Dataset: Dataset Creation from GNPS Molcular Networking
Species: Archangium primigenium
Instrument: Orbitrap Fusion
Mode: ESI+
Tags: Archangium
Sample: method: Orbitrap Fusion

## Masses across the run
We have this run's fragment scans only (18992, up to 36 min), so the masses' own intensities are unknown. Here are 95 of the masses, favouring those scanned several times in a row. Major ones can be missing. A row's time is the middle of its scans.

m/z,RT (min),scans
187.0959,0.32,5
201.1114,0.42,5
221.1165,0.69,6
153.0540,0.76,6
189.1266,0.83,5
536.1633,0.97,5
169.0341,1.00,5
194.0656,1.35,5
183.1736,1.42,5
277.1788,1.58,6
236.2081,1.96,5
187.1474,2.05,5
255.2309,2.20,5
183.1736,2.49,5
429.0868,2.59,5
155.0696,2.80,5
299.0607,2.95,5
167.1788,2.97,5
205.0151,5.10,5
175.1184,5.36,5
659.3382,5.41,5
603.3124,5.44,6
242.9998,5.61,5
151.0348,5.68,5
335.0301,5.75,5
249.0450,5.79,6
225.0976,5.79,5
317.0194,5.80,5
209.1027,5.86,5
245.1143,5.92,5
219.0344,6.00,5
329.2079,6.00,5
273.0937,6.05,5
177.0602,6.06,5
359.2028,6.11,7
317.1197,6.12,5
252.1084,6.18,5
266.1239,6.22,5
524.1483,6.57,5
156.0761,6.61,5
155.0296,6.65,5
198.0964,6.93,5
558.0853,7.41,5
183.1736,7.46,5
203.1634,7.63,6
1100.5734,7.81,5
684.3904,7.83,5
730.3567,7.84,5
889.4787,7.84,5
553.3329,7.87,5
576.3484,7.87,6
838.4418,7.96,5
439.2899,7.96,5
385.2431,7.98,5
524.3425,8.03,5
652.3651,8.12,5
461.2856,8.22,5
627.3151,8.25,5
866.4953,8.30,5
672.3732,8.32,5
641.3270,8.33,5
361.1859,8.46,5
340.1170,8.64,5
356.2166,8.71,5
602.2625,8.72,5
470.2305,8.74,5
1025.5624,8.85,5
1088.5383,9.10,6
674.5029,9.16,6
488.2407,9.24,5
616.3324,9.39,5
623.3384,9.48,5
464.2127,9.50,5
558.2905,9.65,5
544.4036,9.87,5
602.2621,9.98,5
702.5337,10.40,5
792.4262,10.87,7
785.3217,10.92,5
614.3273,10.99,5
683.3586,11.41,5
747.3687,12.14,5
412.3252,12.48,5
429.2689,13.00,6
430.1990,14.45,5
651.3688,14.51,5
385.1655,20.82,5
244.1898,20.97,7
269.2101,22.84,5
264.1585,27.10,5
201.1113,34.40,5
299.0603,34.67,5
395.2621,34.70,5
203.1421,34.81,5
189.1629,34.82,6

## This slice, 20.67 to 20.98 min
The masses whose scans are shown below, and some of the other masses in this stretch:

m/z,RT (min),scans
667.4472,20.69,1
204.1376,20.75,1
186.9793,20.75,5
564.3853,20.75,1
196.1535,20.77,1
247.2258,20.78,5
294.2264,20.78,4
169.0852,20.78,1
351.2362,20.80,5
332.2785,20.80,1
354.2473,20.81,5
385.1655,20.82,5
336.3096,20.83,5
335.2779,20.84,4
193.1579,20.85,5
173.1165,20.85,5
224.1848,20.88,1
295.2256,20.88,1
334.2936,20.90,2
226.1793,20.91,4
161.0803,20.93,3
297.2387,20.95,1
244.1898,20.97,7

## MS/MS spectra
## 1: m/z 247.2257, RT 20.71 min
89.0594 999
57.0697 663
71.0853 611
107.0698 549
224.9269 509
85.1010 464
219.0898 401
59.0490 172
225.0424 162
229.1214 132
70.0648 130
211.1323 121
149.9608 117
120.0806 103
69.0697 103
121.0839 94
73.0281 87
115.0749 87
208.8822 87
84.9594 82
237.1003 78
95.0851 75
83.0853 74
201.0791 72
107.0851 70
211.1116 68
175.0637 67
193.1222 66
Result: By mass alone: 107.0698 C4H11O3+, 89.0594 C4H9O2+, 85.1010 C6H13+, 71.0853 C5H11+, 57.0697 C4H9+.

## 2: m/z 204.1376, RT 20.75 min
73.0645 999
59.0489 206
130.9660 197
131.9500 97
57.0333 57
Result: Best ion formula, uncertain: C13H18NO+. Estimated probability 0.73.

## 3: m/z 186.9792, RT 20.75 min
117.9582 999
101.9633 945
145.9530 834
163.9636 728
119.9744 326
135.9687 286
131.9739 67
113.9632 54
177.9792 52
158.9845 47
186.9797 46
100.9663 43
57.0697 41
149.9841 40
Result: Reads as inorganic or metal-containing ion. Estimated probability 0.80.

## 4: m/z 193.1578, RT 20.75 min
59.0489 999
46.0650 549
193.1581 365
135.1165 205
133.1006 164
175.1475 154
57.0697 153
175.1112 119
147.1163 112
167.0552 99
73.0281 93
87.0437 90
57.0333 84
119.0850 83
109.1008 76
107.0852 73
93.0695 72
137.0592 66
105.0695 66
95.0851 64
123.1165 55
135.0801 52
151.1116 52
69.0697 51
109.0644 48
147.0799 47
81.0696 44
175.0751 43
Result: Precursor loses H2O to 175.1475, C2H6O to 147.1163. C13H21O+; most likely C13H20O as [M+H]+. No structure assigned. Estimated probability 0.80.

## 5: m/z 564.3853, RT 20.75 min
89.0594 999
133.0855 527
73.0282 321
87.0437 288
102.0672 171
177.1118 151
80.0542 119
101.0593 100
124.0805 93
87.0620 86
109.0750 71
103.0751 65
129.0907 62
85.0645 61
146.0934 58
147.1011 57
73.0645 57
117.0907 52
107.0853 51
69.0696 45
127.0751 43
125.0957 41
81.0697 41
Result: By mass alone: 133.0855 C6H13O3+, 101.0593 C5H9O2+, 89.0594 C4H9O2+, 87.0437 C4H7O2+, 73.0282 C3H5O2+. Ranked ion formulas (unconfirmed): C30H55NNaO7+ 0.09.

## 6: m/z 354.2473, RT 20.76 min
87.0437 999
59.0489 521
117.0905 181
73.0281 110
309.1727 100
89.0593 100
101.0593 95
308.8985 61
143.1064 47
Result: C16H36NO7+; most likely C16H32O7 as [M+NH4]+. No structure assigned. Estimated probability 0.70.

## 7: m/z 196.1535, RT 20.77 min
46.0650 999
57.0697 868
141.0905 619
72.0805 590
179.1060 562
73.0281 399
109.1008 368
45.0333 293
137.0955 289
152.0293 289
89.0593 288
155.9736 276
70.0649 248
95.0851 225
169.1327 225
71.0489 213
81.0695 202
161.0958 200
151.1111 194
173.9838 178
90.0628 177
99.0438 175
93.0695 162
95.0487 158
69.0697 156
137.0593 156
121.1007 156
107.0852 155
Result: Best ion formula, uncertain: C8H22NO4+. This spectrum alone may not be enough to confirm it. Estimated probability 0.78.

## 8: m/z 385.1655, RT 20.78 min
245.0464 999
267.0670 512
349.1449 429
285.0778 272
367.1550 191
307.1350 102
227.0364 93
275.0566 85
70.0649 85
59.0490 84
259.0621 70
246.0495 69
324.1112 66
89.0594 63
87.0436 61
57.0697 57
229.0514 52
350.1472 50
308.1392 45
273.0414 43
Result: Precursor loses H2O to 367.1550, 2 H2O to 349.1449. By mass alone: 89.0594 C4H9O2+, 87.0436 C4H7O2+, 70.0649 C4H8N+, 59.0490 C3H7O+, 57.0697 C4H9+. Ranked ion formulas (unconfirmed): C20H22FN4O3+ 0.30; C22H26ClN2O2+ 0.25.

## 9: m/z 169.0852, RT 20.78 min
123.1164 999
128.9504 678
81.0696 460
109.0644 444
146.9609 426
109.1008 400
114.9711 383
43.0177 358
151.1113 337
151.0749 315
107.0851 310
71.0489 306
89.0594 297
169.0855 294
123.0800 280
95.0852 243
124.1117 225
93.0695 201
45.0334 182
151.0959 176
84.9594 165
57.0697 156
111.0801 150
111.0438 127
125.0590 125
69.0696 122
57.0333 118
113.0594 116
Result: Precursor loses H2O to 151.0749, CH2O2 to 123.0800, C2H4O2 to 109.0644, C2H2O3 to 95.0852. C9H13O3+; most likely C9H12O3 as [M+H]+. No structure assigned. Estimated probability 0.96.

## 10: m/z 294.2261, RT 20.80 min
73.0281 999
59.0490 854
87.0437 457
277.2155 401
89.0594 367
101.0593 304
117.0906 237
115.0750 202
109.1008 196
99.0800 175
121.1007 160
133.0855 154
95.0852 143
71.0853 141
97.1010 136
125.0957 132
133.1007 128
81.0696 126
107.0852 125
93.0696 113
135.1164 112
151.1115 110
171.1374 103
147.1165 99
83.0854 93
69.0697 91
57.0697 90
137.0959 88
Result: C14H32NO5+; most likely C14H28O5 as [M+NH4]+. No structure assigned. Estimated probability 0.82.

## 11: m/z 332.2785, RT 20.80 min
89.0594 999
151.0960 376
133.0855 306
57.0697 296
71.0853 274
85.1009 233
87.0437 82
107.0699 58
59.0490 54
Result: Best ion formula, uncertain: C18H38NO4+. Another ion of the same compound would help confirm this. Estimated probability 0.80.

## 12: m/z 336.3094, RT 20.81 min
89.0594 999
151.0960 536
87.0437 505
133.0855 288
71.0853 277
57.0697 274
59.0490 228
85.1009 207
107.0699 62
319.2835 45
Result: Tentatively Triethylene Glycol Monododecyl Ether, CCCCCCCCCCCCOCCOCCOCCO or a related isomer (C18H38O4, [M+NH4]+). Estimated probability 0.50. Likely class: Organooxygen compounds.

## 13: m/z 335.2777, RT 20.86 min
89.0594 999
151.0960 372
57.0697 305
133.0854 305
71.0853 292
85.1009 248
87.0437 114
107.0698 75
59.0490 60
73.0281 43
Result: Tentatively 2-[2-[2-(2-decoxyethoxy)ethoxy]ethoxy]ethanol, CCCCCCCCCCOCCOCCOCCOCCO or a related isomer (C18H38O5, [M+H]+). Estimated probability 0.68.

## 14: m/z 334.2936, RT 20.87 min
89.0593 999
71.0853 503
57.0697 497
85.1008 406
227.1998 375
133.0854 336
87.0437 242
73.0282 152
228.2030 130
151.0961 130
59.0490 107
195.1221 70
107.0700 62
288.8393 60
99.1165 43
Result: Best ion formula, uncertain: C18H40NO4+. Estimated probability 0.59.
Candidates for C18H36O4 [M+NH4]+, with the chance of each:
- 2-[2-(2-dodec-1-enoxyethoxy)ethoxy]ethanol, CCCCCCCCCCC=COCCOCCOCCO: 0.25
- something else: 0.75

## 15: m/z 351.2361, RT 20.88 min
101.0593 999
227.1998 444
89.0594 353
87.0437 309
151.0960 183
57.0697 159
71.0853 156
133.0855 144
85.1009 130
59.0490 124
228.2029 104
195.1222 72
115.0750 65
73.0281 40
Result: C17H35O7+; most likely C17H34O7 as [M+H]+. No structure assigned. Estimated probability 0.89.

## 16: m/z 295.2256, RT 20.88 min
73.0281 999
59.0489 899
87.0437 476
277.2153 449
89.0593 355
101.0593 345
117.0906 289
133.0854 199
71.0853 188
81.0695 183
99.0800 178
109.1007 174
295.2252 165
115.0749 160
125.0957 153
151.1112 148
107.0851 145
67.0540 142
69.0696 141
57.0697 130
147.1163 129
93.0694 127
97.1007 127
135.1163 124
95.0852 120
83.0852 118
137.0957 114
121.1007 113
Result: Precursor loses H2O to 277.2153. C18H31O3+; most likely C18H30O3 as [M+H]+. No structure assigned. Estimated probability 0.86.

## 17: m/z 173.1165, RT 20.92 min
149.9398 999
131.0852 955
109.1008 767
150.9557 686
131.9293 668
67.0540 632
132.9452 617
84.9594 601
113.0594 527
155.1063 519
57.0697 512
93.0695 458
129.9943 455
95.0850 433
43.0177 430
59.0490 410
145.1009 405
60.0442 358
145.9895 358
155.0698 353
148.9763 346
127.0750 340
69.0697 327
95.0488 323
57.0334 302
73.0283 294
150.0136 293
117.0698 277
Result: Precursor loses H2O to 155.1063, C2H6O to 127.0750, CH2O2 + H2O to 109.1008. C9H17O3+; most likely C9H16O3 as [M+H]+. No structure assigned.

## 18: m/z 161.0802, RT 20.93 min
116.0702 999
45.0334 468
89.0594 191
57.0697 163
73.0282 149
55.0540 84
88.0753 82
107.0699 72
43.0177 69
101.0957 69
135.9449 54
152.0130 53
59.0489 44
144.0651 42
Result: C7H13O4+; most likely C7H12O4 as [M+H]+. No structure assigned. Much of the strong signal is not assigned to this ion.

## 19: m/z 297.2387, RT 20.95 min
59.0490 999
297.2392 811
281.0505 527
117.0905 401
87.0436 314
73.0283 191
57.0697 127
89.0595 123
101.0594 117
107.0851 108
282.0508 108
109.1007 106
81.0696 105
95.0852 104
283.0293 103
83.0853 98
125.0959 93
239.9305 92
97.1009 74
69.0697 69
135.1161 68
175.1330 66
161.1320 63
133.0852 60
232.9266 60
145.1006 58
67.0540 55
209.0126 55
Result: Best ion formula, uncertain: C16H34NaO3+. Another ion of the same compound would help confirm this. Estimated probability 0.70.

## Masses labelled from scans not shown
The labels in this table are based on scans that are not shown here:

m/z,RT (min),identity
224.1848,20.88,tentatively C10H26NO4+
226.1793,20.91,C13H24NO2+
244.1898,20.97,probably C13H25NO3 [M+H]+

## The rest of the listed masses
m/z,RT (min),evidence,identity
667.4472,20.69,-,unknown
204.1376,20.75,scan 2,tentatively C13H18NO+
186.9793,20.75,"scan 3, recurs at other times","probably an inorganic or metal-containing ion (perhaps background, or a peak's tail)"
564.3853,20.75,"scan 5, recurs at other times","unknown (perhaps background, or a peak's tail)"
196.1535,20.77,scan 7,tentatively C8H22NO4+
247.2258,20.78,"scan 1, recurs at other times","unknown (perhaps background, or a peak's tail)"
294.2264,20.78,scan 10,probably C14H28O5 [M+NH4]+
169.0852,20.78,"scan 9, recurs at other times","probably C9H12O3 [M+H]+ (perhaps background, or a peak's tail)"
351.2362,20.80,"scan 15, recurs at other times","probably C17H34O7 [M+H]+ (perhaps background, or a peak's tail)"
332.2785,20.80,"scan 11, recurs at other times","tentatively C18H38NO4+ (perhaps background, or a peak's tail)"
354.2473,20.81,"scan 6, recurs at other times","probably C16H32O7 [M+NH4]+ (perhaps background, or a peak's tail)"
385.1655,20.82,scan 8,unknown
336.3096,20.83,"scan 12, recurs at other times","tentatively Triethylene Glycol Monododecyl Ether or an isomer, C18H38O4 [M+NH4]+, usually a lab contaminant (perhaps background, or a peak's tail)"
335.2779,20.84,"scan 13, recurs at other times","tentatively 2-[2-[2-(2-decoxyethoxy)ethoxy]ethoxy]ethanol or an isomer, C18H38O5 [M+H]+, usually a lab contaminant (perhaps background, or a peak's tail)"
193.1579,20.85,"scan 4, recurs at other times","probably C13H20O [M+H]+ (perhaps background, or a peak's tail)"
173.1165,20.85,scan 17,probably C9H16O3 [M+H]+
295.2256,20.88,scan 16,probably C18H30O3 [M+H]+
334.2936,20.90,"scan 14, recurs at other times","tentatively C18H40NO4+ (perhaps background, or a peak's tail)"
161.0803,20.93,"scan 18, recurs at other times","probably C7H12O4 [M+H]+ (the spectrum may be mixed) (perhaps background, or a peak's tail)"
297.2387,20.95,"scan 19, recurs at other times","tentatively C16H34NaO3+ (perhaps background, or a peak's tail)"